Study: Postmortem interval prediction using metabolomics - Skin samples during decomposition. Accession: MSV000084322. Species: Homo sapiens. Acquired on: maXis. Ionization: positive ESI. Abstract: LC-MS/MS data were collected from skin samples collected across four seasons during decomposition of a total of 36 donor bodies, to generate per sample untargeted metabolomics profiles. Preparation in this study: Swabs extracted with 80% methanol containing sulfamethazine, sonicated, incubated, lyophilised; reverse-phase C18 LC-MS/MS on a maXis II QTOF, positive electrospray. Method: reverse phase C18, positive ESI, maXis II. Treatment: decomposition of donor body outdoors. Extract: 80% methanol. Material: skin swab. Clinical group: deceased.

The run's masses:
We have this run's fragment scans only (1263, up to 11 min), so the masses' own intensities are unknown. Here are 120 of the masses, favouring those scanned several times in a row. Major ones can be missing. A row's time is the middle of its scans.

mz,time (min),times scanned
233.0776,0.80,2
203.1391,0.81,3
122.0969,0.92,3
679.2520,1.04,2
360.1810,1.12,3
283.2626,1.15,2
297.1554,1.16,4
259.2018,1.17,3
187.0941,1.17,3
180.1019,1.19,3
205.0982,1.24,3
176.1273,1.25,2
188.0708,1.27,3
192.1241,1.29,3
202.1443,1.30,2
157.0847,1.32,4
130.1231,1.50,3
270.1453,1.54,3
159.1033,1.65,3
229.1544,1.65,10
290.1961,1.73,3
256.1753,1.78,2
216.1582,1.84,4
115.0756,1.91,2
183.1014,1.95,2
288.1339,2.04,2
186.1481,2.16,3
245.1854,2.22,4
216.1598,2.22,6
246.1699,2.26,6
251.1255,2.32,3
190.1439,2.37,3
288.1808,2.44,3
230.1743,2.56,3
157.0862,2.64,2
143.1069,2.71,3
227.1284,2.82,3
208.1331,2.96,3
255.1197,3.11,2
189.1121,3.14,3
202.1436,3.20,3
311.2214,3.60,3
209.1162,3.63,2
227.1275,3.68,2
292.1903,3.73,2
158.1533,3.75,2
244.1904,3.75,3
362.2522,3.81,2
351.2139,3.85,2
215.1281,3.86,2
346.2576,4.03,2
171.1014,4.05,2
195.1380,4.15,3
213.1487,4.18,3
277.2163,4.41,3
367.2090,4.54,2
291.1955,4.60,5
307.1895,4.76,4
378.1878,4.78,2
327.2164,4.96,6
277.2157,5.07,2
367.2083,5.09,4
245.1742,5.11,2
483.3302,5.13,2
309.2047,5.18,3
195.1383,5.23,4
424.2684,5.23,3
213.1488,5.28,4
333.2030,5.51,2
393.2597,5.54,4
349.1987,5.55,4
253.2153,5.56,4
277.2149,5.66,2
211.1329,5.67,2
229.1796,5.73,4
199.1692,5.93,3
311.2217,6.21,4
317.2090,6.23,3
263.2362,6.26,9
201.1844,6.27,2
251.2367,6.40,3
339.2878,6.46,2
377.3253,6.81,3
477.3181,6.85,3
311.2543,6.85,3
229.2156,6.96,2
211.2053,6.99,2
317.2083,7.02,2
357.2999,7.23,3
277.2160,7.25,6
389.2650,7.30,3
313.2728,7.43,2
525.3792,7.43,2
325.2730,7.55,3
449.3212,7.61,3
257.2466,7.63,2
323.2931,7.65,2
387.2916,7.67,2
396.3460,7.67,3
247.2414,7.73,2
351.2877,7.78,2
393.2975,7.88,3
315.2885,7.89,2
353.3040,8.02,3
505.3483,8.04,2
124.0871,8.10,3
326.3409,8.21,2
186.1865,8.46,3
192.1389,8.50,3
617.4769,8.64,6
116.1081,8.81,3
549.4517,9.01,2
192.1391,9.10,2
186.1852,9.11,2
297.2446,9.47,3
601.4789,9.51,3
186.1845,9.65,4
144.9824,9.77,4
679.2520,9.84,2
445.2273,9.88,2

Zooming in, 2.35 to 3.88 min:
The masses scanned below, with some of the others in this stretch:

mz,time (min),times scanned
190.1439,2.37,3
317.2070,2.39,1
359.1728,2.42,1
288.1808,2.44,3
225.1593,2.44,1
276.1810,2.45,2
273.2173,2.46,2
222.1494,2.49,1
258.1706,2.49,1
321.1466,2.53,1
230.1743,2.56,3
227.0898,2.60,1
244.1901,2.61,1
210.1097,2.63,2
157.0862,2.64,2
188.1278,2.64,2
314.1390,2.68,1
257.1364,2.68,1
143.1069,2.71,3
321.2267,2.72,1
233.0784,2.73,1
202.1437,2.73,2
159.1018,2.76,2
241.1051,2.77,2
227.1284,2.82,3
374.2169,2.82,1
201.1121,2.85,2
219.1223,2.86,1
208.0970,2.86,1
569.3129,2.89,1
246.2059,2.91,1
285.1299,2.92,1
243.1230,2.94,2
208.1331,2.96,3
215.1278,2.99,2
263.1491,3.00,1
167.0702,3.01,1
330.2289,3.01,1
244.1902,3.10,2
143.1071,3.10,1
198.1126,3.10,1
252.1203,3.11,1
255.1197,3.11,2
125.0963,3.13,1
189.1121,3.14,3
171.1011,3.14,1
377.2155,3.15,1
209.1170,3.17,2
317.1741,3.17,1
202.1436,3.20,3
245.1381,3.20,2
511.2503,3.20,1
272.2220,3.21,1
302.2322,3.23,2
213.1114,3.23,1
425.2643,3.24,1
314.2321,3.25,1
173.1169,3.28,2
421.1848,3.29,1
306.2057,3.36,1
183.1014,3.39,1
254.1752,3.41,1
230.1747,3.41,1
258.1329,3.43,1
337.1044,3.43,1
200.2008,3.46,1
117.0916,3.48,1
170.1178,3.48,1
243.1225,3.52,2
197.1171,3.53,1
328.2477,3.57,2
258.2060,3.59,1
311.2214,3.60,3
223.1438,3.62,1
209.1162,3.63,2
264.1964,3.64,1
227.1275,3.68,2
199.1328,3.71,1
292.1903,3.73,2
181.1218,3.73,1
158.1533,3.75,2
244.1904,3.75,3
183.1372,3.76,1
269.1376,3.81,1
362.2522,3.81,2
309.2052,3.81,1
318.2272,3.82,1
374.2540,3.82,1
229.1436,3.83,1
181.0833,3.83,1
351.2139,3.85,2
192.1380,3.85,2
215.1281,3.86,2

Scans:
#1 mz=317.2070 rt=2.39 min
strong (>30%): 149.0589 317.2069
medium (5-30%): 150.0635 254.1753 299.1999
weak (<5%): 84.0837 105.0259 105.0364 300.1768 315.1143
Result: Precursor loses H2O to 299.1999. No confident formula. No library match.

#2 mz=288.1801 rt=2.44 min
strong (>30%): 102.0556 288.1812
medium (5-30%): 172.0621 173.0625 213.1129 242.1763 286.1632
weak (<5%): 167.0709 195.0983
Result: Ion C14H26NO5+, likely [M+H]+ of C14H25NO5; structure open. Likely class: Carboxylic acids and derivatives.

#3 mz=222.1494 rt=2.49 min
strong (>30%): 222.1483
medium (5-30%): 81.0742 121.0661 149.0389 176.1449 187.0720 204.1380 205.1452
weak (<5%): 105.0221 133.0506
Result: Best ion formula, uncertain: C13H20NO2+.

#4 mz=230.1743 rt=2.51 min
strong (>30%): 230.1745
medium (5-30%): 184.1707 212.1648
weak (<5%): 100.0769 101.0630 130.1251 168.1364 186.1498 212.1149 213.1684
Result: Composition C12H24NO3+; not identified further.

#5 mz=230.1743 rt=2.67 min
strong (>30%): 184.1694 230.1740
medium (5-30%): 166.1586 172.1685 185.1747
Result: Ion C12H24NO3+, likely [M+H]+ of C12H23NO3; structure open. Likely class: Carboxylic acids and derivatives.

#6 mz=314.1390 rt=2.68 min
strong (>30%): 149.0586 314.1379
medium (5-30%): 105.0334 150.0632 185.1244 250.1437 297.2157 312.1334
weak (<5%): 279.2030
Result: Best ion formula, uncertain: C18H20NO4+.

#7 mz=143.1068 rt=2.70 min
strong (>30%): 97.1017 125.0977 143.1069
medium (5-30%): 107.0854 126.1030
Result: Composition C8H15O2+; not identified further. Likely class: Lactones.

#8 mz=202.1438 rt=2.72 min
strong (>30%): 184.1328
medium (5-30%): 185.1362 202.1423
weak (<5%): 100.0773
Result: Ion C10H20NO3+, likely [M+H]+ of C10H19NO3; structure open.
Chance of each structure for C10H19NO3 [M+H]+:
9-(methylamino)-9-oxononanoic acid, CNC(=O)CCCCCCCC(=O)O (0.31)
other (0.69)

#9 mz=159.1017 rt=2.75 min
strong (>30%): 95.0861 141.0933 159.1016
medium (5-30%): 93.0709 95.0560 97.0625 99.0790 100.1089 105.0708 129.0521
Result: Ion C8H15O3+, likely [M+H]+ of C8H14O3; structure open.

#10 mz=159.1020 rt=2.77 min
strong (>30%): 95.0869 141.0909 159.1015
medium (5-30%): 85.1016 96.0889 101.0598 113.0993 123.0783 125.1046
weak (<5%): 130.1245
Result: Ion C8H15O3+, likely [M+H]+ of C8H14O3; structure open.

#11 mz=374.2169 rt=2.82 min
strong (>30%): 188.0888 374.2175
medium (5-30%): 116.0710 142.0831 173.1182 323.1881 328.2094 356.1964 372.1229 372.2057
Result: Small ions: 116.0710 C5H10NO2+. No confident formula. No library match.

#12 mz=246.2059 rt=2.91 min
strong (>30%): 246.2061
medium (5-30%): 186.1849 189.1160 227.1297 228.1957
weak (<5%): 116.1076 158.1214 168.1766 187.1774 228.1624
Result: Precursor loses H2O to 228.1957, C2H4O2 to 186.1849. Ion C13H28NO3+, likely [M+H]+ of C13H27NO3; structure open. Likely class: Carboxylic acids and derivatives.

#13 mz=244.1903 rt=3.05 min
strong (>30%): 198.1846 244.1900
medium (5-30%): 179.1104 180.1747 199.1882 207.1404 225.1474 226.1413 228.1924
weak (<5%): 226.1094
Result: Composition C13H26NO3+; not identified further.

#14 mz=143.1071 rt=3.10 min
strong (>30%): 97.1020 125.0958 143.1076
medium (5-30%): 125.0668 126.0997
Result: Composition C8H15O2+; not identified further. Likely class: Lactones. May be an in-source fragment.

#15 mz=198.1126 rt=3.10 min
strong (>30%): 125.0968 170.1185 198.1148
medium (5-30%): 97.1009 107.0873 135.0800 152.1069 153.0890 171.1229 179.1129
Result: Precursor loses CO to 170.1185, CH2O2 to 152.1069. Composition C10H16NO3+; not identified further. A better scan would help confirm this.

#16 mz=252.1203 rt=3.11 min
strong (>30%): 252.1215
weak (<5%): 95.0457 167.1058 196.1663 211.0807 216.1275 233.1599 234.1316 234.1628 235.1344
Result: Composition C11H19NNaO4+; not identified further. This ion alone may not settle the call.

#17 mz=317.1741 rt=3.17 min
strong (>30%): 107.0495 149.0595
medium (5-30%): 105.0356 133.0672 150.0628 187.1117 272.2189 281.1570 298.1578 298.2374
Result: Ion C19H25O4+, likely [M+H]+ of C19H24O4; structure open.

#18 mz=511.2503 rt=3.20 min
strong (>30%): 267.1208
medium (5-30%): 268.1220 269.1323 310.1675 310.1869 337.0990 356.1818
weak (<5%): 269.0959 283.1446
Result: Composition C24H40NaO10+; not identified further. This ion alone may not settle the call.

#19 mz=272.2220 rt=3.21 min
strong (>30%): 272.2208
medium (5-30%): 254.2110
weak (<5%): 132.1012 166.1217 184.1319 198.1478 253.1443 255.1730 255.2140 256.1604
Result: Composition C15H30NO3+; not identified further.

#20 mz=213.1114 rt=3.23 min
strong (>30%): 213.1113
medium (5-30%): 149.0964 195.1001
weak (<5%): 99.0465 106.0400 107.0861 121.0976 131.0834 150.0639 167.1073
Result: Composition C11H17O4+; not identified further.

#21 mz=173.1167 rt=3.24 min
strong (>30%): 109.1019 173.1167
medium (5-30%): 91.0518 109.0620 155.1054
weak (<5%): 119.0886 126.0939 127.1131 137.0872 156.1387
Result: Ion C9H17O3+, likely [M+H]+ of C9H16O3; structure open.
Chance of each structure for C9H16O3 [M+H]+:
Hexacyclonate, O=C(O)CC1(CO)CCCCC1 (0.09)
4-hydroxy-3,5-dimethylcyclohexane-1-carboxylic acid, CC1CC(C(=O)O)CC(C)C1O (0.03)
other (0.88)

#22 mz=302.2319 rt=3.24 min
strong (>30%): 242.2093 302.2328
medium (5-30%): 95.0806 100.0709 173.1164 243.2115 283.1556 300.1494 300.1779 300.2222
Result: Tentative formulas, best first: C16H32NO4+, score 0.27. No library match.

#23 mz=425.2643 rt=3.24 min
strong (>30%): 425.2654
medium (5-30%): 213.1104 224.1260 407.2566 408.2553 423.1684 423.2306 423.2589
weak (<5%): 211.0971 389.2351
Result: Precursor loses H2O to 407.2566. No confident formula. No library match.

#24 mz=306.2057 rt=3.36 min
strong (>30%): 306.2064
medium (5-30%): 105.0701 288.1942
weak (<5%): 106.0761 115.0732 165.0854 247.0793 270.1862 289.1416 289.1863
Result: Ion C18H28NO3+, likely [M+H]+ of C18H27NO3; structure open.
Chance of each structure for C18H27NO3 [M+H]+:
10-oxo-10-(2-phenylethylamino)decanoic acid, O=C(O)CCCCCCCCC(=O)NCCc1ccccc1 (in silico) (0.10)
other (0.90)

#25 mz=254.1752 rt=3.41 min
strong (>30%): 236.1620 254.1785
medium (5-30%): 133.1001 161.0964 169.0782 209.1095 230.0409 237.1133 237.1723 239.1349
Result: Best ion formula, uncertain: C14H24NO3+. A better scan would help confirm this.

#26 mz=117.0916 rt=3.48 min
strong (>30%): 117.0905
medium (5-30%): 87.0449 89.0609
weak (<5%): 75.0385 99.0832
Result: Ion C6H13O2+, likely [M+H]+ of C6H12O2; structure open.
Chance of each structure for C6H12O2 [M+H]+:
hexanoate, CCCCCC(=O)O (0.15)
2,2-dimethylbutyric acid, CCC(C)(C)C(=O)O (0.15)
CCC(C)CC(=O)O (0.13)
2-Methylvaleric Acid, CCCC(C)C(=O)O (0.09)
2-ethylbutyric acid, CCC(CC)C(=O)O (0.06)
other (0.42)

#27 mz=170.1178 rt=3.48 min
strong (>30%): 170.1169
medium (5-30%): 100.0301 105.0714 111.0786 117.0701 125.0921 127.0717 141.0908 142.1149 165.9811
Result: Composition C9H16NO2+; not identified further. A better scan would help confirm this.

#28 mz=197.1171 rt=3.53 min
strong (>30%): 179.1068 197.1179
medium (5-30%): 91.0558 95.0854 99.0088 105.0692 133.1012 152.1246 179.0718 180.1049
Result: Composition C11H17O3+; not identified further.
Chance of each structure for C11H16O3 [M+H]+:
Loliolide, CC1(C)CC(O)CC2(C)OC(=O)C=C12 (0.24)
4-hydroxy-4,8,8-trimethyl-9-oxabicyclo[4.2.1]non-1-en-3-one, CC1(C)CC2CC(C)(O)C(=O)C=C1O2 (0.09)
other (0.67)

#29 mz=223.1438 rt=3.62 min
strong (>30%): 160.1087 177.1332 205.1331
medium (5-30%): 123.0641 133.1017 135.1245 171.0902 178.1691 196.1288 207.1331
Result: Precursor loses H2O to 205.1331. Small ions: 133.1017 C10H13+. No confident formula. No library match.

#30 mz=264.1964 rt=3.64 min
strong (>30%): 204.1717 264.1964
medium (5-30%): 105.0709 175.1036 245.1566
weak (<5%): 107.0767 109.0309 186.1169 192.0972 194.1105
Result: Best ion formula, uncertain: C16H26NO2+. A better scan would help confirm this.

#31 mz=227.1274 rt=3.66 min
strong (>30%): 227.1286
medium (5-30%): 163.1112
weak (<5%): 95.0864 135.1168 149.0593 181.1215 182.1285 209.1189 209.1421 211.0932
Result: Ion C12H19O4+, likely [M+H]+ of C12H18O4; structure open.

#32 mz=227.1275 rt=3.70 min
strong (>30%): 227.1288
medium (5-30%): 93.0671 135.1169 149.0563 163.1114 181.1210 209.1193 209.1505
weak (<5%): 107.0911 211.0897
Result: Composition C12H19O4+; not identified further.

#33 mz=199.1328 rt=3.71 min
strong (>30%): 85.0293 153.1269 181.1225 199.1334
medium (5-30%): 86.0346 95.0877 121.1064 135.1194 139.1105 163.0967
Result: Ion C11H19O3+, likely [M+H]+ of C11H18O3; structure open.
Chance of each structure for C11H18O3 [M+H]+:
4-(4-methylcyclohexyl)-4-oxobutanoic acid, CC1CCC(C(=O)CCC(=O)O)CC1 (0.13)
2-hexyl-6-methyl-1,3-dioxin-4-one, CCCCCCC1OC(=O)C=C(C)O1 (0.07)
CCCCCC(=O)CC1CCC(=O)O1 (in silico) (0.03)
other (0.77)

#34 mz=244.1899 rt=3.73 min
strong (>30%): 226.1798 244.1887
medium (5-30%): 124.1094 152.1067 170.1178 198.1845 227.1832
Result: Ion C13H26NO3+, likely [M+H]+ of C13H25NO3; structure open. Likely class: Fatty Acyls.
Chance of each structure for C13H25NO3 [M+H]+:
9-(butylamino)-9-oxononanoic acid, CCCCNC(=O)CCCCCCCC(=O)O (0.31)
CC(C)CNC(=O)CCCCCCCC(=O)O (in silico) (0.12)
other (0.57)

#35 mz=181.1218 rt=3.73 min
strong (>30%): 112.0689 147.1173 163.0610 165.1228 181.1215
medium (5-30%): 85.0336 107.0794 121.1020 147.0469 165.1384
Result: Precursor loses C2H4O2 to 121.1020. Best ion formula, uncertain: C11H17O2+. A better scan would help confirm this. Some main peaks are unassigned, so the spectrum may be mixed.

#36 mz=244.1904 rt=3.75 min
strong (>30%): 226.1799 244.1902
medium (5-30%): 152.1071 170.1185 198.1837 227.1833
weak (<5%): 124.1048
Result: Ion C13H26NO3+, likely [M+H]+ of C13H25NO3; structure open. Likely class: Fatty Acyls.
Chance of each structure for C13H25NO3 [M+H]+:
9-(butylamino)-9-oxononanoic acid, CCCCNC(=O)CCCCCCCC(=O)O (0.31)
CC(C)CNC(=O)CCCCCCCC(=O)O (in silico) (0.12)
other (0.57)

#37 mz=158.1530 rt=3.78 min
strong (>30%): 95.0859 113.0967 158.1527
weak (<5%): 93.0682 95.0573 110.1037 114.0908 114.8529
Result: Composition C9H20NO+; not identified further.

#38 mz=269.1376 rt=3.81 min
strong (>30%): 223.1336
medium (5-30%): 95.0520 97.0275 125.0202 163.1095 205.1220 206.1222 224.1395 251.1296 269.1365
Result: Precursor loses CH2O2 to 223.1336. Ion C14H21O5+, likely [M+H]+ of C14H20O5; structure open.

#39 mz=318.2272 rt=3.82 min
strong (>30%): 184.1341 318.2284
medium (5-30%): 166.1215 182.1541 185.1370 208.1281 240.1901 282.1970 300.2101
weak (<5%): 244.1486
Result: Tentative formulas, best first: C16H32NO5+, score 0.37. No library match.

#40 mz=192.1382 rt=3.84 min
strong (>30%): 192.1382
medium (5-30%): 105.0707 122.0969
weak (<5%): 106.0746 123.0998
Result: Ion C12H18NO+, likely [M+H]+ of C12H17NO; structure open.
Chance of each structure for C12H17NO [M+H]+:
N-Phenethylisobutyramide, CC(C)C(=O)NCCc1ccccc1 (0.24)
C4 0 N-Acyl 2-phenylethylamine, CCCC(=O)NCCc1ccccc1 (0.13)
other (0.63)

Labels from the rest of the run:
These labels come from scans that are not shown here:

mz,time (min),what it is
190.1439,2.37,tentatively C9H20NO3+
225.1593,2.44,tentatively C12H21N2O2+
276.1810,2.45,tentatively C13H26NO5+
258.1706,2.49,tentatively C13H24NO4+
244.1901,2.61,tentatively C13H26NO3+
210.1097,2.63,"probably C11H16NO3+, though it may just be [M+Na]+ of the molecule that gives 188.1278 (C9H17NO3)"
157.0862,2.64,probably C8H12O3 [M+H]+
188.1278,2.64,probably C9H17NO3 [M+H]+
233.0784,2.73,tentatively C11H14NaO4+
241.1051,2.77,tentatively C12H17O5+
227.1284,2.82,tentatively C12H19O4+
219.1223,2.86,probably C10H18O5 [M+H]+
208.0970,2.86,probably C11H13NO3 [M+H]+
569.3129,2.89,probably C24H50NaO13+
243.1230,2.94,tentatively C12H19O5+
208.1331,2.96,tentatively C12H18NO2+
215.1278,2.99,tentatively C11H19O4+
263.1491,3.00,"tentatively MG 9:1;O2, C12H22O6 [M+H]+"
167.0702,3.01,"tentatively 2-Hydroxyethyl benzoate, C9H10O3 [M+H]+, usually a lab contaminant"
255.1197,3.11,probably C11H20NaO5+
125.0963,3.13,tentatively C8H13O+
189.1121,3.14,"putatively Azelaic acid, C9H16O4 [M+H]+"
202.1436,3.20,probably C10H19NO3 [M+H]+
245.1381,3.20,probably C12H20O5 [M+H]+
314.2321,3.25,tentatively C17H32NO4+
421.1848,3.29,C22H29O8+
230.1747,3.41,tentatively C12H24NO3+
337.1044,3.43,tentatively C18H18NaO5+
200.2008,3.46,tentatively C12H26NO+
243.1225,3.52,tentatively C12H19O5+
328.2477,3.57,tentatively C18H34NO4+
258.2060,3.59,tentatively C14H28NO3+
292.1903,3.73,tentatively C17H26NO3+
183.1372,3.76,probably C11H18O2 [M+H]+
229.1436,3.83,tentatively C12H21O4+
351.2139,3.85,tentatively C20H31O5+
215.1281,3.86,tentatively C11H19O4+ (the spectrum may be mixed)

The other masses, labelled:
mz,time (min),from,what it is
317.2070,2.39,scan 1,no label
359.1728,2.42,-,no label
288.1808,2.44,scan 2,probably C14H25NO5 [M+H]+
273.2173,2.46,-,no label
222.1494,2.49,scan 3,tentatively C13H20NO2+
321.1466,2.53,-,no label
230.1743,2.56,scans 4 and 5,probably C12H23NO3 [M+H]+
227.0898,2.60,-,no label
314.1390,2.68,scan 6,tentatively C18H20NO4+
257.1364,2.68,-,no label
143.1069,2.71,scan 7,C8H15O2+
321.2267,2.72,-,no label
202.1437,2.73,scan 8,probably C10H19NO3 [M+H]+
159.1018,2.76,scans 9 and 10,probably C8H14O3 [M+H]+
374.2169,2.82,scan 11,no label
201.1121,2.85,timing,probably [M+H-H2O]+ of the molecule that gives 219.1223 (C10H18O5)
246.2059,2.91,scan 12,probably C13H27NO3 [M+H]+
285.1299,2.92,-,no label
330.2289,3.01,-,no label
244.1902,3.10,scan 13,C13H26NO3+
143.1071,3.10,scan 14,C8H15O2+
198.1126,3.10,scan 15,probably C10H16NO3+
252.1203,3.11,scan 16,probably C11H19NNaO4+
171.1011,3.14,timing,probably [M+H-H2O]+ of the molecule that gives 189.1121 (putatively Azelaic acid)
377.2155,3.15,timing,probably [2M+H]+ of the molecule that gives 189.1121 (putatively Azelaic acid)
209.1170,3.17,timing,probably [M+H-2H2O]+ of the molecule that gives 245.1381 (C12H20O5)
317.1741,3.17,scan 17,probably C19H24O4 [M+H]+
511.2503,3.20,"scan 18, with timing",probably [2M+Na]+ of the molecule that gives 245.1381 (C12H20O5)
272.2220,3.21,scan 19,C15H30NO3+
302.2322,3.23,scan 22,no label
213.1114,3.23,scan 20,C11H17O4+
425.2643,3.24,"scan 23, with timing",probably [2M+Na]+ of the molecule that gives 202.1436 (C10H19NO3)
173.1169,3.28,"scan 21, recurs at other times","probably C9H16O3 [M+H]+ (perhaps background, or a peak's tail)"
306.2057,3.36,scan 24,probably C18H27NO3 [M+H]+
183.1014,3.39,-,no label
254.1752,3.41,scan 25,tentatively C14H24NO3+
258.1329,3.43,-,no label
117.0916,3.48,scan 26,probably C6H12O2 [M+H]+
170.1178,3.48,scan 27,probably C9H16NO2+
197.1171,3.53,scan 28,C11H17O3+
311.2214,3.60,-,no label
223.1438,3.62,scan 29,no label
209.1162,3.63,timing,probably [M+H-H2O]+ of the molecule that gives 227.1275 (C12H18O4)
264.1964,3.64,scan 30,tentatively C16H26NO2+
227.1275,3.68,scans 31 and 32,probably C12H18O4 [M+H]+
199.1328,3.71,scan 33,probably C11H18O3 [M+H]+
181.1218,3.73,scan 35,tentatively C11H17O2+ (the spectrum may be mixed)
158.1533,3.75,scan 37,C9H20NO+
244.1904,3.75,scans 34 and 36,probably C13H25NO3 [M+H]+
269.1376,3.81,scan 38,probably C14H20O5 [M+H]+
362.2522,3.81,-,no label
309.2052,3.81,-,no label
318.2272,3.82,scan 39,no label
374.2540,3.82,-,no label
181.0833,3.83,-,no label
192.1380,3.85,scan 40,probably C12H17NO [M+H]+

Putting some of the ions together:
- At 2.86 min, 2 masses probably come from one molecule, C10H18O5: 219.1223 [M+H]+ and 201.1121 [M+H-H2O]+.
- At 3.14 min, 3 masses probably come from one molecule, putatively Azelaic acid (C9H16O4): 189.1121 [M+H]+, 171.1011 [M+H-H2O]+ and 377.2155 [2M+H]+.
- At 3.20 min, 2 masses probably come from one molecule, C10H19NO3: 202.1436 [M+H]+ and 425.2643 [2M+Na]+.
- At 3.20 min, 3 masses probably come from one molecule, C12H20O5: 245.1381 [M+H]+, 209.1170 [M+H-2H2O]+ and 511.2503 [2M+Na]+.
- At 3.68 min, 2 masses probably come from one molecule, C12H18O4: 227.1275 [M+H]+ and 209.1162 [M+H-H2O]+.